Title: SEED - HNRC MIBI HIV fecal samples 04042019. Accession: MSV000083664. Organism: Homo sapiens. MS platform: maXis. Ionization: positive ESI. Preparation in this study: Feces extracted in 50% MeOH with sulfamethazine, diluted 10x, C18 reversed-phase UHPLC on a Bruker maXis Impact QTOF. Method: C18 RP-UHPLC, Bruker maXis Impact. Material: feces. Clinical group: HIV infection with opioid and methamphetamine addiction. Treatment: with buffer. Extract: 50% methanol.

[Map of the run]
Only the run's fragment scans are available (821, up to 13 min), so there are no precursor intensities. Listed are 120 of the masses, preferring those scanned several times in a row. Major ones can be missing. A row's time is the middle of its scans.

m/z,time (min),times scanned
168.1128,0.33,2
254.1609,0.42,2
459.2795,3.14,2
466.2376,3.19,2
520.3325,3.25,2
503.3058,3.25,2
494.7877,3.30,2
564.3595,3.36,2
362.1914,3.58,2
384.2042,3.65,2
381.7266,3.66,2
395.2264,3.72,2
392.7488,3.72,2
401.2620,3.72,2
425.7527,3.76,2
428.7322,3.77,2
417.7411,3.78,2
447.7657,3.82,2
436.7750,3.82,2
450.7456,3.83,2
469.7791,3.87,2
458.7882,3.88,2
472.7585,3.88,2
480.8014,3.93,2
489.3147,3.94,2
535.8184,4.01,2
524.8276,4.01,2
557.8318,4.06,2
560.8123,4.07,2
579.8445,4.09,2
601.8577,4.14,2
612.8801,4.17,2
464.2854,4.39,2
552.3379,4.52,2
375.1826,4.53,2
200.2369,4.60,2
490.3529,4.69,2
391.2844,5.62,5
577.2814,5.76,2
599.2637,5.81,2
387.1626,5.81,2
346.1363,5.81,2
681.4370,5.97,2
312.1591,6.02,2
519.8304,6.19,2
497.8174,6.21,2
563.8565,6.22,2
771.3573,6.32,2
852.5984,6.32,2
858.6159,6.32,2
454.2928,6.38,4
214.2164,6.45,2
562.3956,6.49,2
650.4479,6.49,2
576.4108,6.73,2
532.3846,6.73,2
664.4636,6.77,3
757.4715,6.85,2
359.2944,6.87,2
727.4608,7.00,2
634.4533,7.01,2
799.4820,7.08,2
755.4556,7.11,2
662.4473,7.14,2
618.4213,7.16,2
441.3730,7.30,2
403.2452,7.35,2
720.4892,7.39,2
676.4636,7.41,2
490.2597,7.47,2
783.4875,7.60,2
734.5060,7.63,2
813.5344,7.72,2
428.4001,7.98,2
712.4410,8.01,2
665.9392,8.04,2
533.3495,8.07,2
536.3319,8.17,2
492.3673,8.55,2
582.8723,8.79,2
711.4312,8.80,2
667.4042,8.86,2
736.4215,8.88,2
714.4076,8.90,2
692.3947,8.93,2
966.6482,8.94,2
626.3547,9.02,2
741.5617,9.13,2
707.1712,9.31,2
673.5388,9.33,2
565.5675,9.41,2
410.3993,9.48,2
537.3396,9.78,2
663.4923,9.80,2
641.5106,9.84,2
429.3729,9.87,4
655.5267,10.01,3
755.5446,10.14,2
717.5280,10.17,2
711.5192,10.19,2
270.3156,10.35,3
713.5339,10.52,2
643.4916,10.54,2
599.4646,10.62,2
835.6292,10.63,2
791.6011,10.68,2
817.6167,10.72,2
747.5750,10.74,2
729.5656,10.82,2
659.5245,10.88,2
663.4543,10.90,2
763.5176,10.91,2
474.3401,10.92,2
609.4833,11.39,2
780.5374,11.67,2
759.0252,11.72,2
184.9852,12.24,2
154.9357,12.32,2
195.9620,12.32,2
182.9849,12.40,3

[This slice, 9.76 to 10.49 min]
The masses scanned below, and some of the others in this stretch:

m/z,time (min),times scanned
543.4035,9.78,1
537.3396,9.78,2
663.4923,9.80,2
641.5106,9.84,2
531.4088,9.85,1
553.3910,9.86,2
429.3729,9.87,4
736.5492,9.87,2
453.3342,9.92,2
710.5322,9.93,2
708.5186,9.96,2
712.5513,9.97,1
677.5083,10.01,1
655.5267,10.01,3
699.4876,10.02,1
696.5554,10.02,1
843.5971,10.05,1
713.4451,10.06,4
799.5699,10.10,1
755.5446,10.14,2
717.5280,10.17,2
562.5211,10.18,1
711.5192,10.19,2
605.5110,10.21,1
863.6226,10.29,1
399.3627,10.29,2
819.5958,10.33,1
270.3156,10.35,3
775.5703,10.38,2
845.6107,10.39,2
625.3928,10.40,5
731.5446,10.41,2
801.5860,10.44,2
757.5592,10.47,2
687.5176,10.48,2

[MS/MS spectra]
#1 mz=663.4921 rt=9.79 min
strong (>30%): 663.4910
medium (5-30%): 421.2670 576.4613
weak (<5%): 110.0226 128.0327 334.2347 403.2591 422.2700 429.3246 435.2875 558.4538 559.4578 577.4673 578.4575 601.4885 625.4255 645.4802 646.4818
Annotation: Tentatively Topostin D (D640), CCCCCCCCCCCCCC(CC(=O)NCC(=O)NC(CO)C(=O)O)OC(=O)CCCCCCCCCCCC(C)C or a related isomer (C36H68N2O7, [M+Na]+). (p = 0.52).
Peak assignments: 110.0226 C5H4NO2+; 334.2347 C18H33NNaO3+; 421.2670 C21H38N2NaO5+; 559.4578 C32H63O7+; 601.4885 C35H66N2NaO4+ loss of CH2O3; 645.4802 C36H66N2NaO6+ loss of H2O; 663.4910 C36H68N2NaO7+ (precursor)

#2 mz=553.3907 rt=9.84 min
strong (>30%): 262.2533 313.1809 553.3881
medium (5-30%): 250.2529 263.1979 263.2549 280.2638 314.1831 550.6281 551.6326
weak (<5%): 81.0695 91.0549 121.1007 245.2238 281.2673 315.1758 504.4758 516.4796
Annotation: The ion is C30H58NaO5S+. Another ion of the same compound would help confirm this. Much of the strong signal is not assigned to this ion.

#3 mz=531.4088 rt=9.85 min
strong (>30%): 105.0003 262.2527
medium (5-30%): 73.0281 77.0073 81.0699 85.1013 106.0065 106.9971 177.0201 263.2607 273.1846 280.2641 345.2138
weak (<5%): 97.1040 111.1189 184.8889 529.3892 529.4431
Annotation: Ion C30H59O5S+, likely [M+H]+ of C30H58O5S; structure open. A better scan would help confirm this. (p = 0.92).
Structure candidates for C30H58O5S [M+H]+, most likely first: Didodecyl 3,3'-sulphinylbispropionate, CCCCCCCCCCCCOC(=O)CC[S+]([O-])CCC(=O)OCCCCCCCCCCCC (0.12); CCCCCCCCCCCCOC(=O)CCSCC(O)C(=O)OCCCCCCCCCCCC (0.10); CCCCCCCCCCCCOC(=O)CCSCCC(=O)OCCCCCCCCCCCCO (in silico) (0.05); CCCCCCCCCCCCOC(=O)CCSCCC(OCCCCCCCCCCCC)=[O+][O-] (0.03); CCCCCCCCCCCCOC(=O)CCSCCC(=O)OCCCCCCC(O)CCCCC (0.03); other (0.67)
Peak assignments: 73.0281 C3H5O2+; 81.0699 C6H9+; 85.1013 C6H13+; 105.0003 C3H5O2S+; 106.9971 C2H3O5+; 273.1846 C18H25O2+

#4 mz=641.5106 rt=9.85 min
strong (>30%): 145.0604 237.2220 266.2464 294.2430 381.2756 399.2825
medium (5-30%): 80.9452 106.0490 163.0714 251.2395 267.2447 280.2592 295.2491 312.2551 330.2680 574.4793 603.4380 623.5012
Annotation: Elutes with scan 1, and the two masses fit one molecule, C36H68N2O7, as [M+Na]+ there and [M+H]+ here. The ion is then C36H69N2O7+.
Peak assignments: 106.0490 C3H8NO3+; 145.0604 C5H9N2O3+; 163.0714 C5H11N2O4+; 294.2430 C18H32NO2+; 312.2551 C21H32N2+•; 381.2756 C21H37N2O4+

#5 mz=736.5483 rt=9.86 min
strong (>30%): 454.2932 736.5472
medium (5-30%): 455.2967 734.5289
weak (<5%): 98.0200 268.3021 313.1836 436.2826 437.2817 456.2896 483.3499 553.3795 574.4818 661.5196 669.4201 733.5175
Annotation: Ion C44H75NNaO6+, likely [M+Na]+ of C44H75NO6; structure open. (p = 0.95). Likely class: Steroids and steroid derivatives.
Structure candidates for C44H75NO6 [M+Na]+, most likely first: CCCCCCCCC=CCCCCCCCC(=O)OC1CCC2(C)C(CCC3C2CC(O)C2(C)C(C(C)CCC(=O)NCC(=O)O)CCC32)C1 (in silico) (0.08); CCCCCCCCC=CCCCCCCCC(=O)OC1CC2C(CCC3CC(O)CCC32C)C2CCC(C(C)CCC(=O)NCC(=O)O)C12C (in silico) (0.05); CCCCCCCCC=CCCCCCCCC(=O)OC1CC2CC(O)CCC2(C)C2CCC3(C)C(C(C)CCC(=O)NCC(=O)O)CCC3C12 (in silico) (0.03); other (0.84)
Peak assignments: 436.2826 C26H39NNaO3+; 736.5472 C44H75NNaO6+ (precursor)

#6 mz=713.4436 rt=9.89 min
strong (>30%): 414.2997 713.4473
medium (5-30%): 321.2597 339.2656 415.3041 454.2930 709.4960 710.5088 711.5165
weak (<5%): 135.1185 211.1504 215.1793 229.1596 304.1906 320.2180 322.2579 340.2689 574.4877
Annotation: Tentative composition C36H66NaO12+. Another ion of the same compound would help confirm this.

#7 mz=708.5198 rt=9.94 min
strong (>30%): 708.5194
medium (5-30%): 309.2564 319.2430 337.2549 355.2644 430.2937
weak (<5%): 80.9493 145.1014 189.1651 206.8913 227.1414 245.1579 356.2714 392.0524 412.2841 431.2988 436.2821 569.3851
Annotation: Tentative composition C42H71NNaO6+. Another ion of the same compound would help confirm this.

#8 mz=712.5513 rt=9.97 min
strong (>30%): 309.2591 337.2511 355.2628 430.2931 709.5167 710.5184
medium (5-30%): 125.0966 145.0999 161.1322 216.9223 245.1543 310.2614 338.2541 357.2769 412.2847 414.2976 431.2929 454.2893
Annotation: Ion C44H74NO6+, likely [M+H]+ of C44H73NO6; structure open.

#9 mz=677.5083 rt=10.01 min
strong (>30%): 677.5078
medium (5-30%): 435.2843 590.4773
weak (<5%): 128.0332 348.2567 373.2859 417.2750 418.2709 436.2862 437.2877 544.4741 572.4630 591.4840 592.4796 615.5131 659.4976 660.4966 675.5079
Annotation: Ion C37H70N2NaO7+, likely [M+Na]+ of C37H70N2O7; structure open. (p = 0.99).
Structure candidates for C37H70N2O7 [M+Na]+, most likely first: CC(C)CCCCCCCCCCCC(=O)OC(CCCCCCCCCCCC(C)C)CC(=O)NCC(=O)NC(CO)C(=O)O (0.48); NAGlySer 15:0/17:0, CCCCCCCCCCCCCCC(=O)OC(CCCCCCCC)CCCCCCCC(=O)NCC(=O)NC(CO)C(=O)O (0.07); CCCC(C)CCCCCCCCCC(CC(=O)NCC(=O)NC(CO)C(=O)O)OC(=O)CCCCCCCCCCCC(C)C (0.05); other (0.40)
Peak assignments: 128.0332 C5H6NO3+; 348.2567 C24H32N2+•; 572.4630 C34H63NNaO4+; 590.4773 C36H64NO5+; 659.4976 C37H68N2NaO6+ loss of H2O; 677.5078 C37H70N2NaO7+ (precursor)

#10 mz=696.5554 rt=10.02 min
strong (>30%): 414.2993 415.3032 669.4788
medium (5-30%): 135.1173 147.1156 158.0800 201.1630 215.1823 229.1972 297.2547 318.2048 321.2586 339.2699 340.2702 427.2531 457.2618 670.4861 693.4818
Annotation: Ion C44H74NO5+, likely [M+H]+ of C44H73NO5; structure open. (p = 0.82). Likely class: Steroids and steroid derivatives. A better scan would help confirm this.
Structure candidates for C44H73NO5 [M+H]+, most likely first: CCCCCC=CCC=CCCCCCCCC(=O)OC1CCC2(C)C(CCC3C2CCC2(C)C(C(C)CCC(=O)NCC(=O)O)CCC32)C1 (0.36); CCCCCC=CCC=CCCCCCCCC(=O)OC1CC2C(CCC3CCCCC32C)C2CCC(C(C)CCC(=O)NCC(=O)O)C12C (in silico) (0.04); other (0.60)
Peak assignments: 135.1173 C10H15+; 158.0800 C7H12NO3+; 201.1630 C15H21+; 318.2048 C19H28NO3+; 414.2993 C26H40NO3+

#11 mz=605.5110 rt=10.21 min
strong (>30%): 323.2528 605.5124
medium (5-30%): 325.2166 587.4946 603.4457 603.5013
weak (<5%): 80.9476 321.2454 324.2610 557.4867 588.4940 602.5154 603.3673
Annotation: The ion is C36H70NaO5+. Another ion of the same compound would help confirm this.

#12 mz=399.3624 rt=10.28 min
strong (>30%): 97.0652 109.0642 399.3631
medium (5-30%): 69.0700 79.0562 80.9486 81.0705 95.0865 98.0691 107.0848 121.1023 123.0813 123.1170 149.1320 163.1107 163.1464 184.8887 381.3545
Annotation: Ion C28H47O+, likely [M+H]+ of C28H46O; structure open. A better scan would help confirm this. (p = 0.92).
Structure candidates for C28H46O [M+H]+, most likely first: campest-4-en-3-one, CC(C)C(C)CCC(C)C1CCC2C3CCC4=CC(=O)CCC4(C)C3CCC12C (0.43); CCC(C)CCCC(C)C1CCC2C3CCC4=CC(=O)CCC4(C)C3CCC12C (0.09); CCC(CCCC1CCC2C3CCC4=CC(=O)CCC4(C)C3CCC12C)C(C)C (0.04); CC(C)CCCC(C)C1CCC2C3C(C)CC4=CC(=O)CCC4(C)C3CCC12C (0.04); CC(C)CCCC(C)C1CCC2C3CC(C)C4=CC(=O)CCC4(C)C3CCC12C (0.04); other (0.36)
Peak assignments: 69.0700 C5H9+; 81.0705 C6H9+; 97.0652 C6H9O+; 107.0848 C8H11+; 109.0642 C7H9O+; 123.1170 C9H15+; 149.1320 C11H17+; 163.1107 C11H15O+; 399.3631 C28H47O+ (precursor)

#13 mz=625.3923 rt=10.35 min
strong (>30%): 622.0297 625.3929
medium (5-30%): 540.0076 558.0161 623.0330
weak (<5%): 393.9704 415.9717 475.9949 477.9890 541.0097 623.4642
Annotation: Tentative composition C32H58NaO10+. Another ion of the same compound would help confirm this. Much of the strong signal is not assigned to this ion.

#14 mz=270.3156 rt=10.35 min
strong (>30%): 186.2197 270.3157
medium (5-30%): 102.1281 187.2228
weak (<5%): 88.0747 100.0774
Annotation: The ion is C18H40N+.

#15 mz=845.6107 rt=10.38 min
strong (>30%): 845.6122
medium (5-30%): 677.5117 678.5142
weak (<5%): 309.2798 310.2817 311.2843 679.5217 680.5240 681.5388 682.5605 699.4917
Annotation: Tentative composition C48H86NaO10+. Another ion of the same compound would help confirm this.

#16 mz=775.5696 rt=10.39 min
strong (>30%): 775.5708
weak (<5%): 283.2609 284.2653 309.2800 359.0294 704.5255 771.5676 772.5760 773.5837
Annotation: Tentative composition C44H80NaO9+. Another ion of the same compound would help confirm this.

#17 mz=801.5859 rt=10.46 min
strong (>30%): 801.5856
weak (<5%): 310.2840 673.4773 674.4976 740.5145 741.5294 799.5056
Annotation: Tentative composition C46H82NaO9+. Another ion of the same compound would help confirm this.

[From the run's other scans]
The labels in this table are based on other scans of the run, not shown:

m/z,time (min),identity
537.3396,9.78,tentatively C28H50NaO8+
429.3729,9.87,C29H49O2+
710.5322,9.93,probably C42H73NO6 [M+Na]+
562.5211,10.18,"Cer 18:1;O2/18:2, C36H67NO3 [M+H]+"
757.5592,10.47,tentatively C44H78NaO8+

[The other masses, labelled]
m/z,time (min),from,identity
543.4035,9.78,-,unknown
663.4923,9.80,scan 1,"tentatively Topostin D (D640) or an isomer, C36H68N2O7 [M+Na]+"
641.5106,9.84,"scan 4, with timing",probably [M+H]+ of the molecule that gives 663.4923 (tentatively Topostin D (D640) or an isomer)
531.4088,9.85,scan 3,probably C30H58O5S [M+H]+
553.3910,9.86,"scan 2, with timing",probably [M+Na]+ of the molecule that gives 531.4088 (C30H58O5S)
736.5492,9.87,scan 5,probably C44H75NO6 [M+Na]+
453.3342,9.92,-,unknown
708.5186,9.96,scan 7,tentatively C42H71NNaO6+
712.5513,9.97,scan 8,probably C44H73NO6 [M+H]+
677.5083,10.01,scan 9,probably C37H70N2O7 [M+Na]+
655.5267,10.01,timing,probably [M+H]+ of the molecule that gives 677.5083 (C37H70N2O7)
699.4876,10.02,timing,probably [M+2Na-H]+ of the molecule that gives 677.5083 (C37H70N2O7)
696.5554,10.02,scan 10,probably C44H73NO5 [M+H]+
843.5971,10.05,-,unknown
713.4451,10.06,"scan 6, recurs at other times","tentatively C36H66NaO12+ (perhaps background, or a peak's tail)"
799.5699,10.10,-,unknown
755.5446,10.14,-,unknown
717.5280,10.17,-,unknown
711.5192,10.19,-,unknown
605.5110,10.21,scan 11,probably C36H70NaO5+
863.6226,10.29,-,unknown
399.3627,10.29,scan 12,probably C28H46O [M+H]+
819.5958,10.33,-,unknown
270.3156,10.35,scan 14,probably C18H40N+
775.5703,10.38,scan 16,tentatively C44H80NaO9+
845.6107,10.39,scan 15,tentatively C48H86NaO10+
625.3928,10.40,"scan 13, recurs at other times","tentatively C32H58NaO10+ (the spectrum may be mixed) (perhaps background, or a peak's tail)"
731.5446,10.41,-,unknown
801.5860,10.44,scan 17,tentatively C46H82NaO9+
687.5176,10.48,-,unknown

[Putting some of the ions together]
- At 9.80 min, 2 masses probably come from one molecule, tentatively Topostin D (D640) or an isomer (C36H68N2O7): 663.4923 [M+Na]+ and 641.5106 [M+H]+.
- At 9.85 min, 2 masses probably come from one molecule, C30H58O5S: 531.4088 [M+H]+ and 553.3910 [M+Na]+.
- At 10.01 min, 3 masses probably come from one molecule, C37H70N2O7: 677.5083 [M+Na]+, 655.5267 [M+H]+ and 699.4876 [M+2Na-H]+.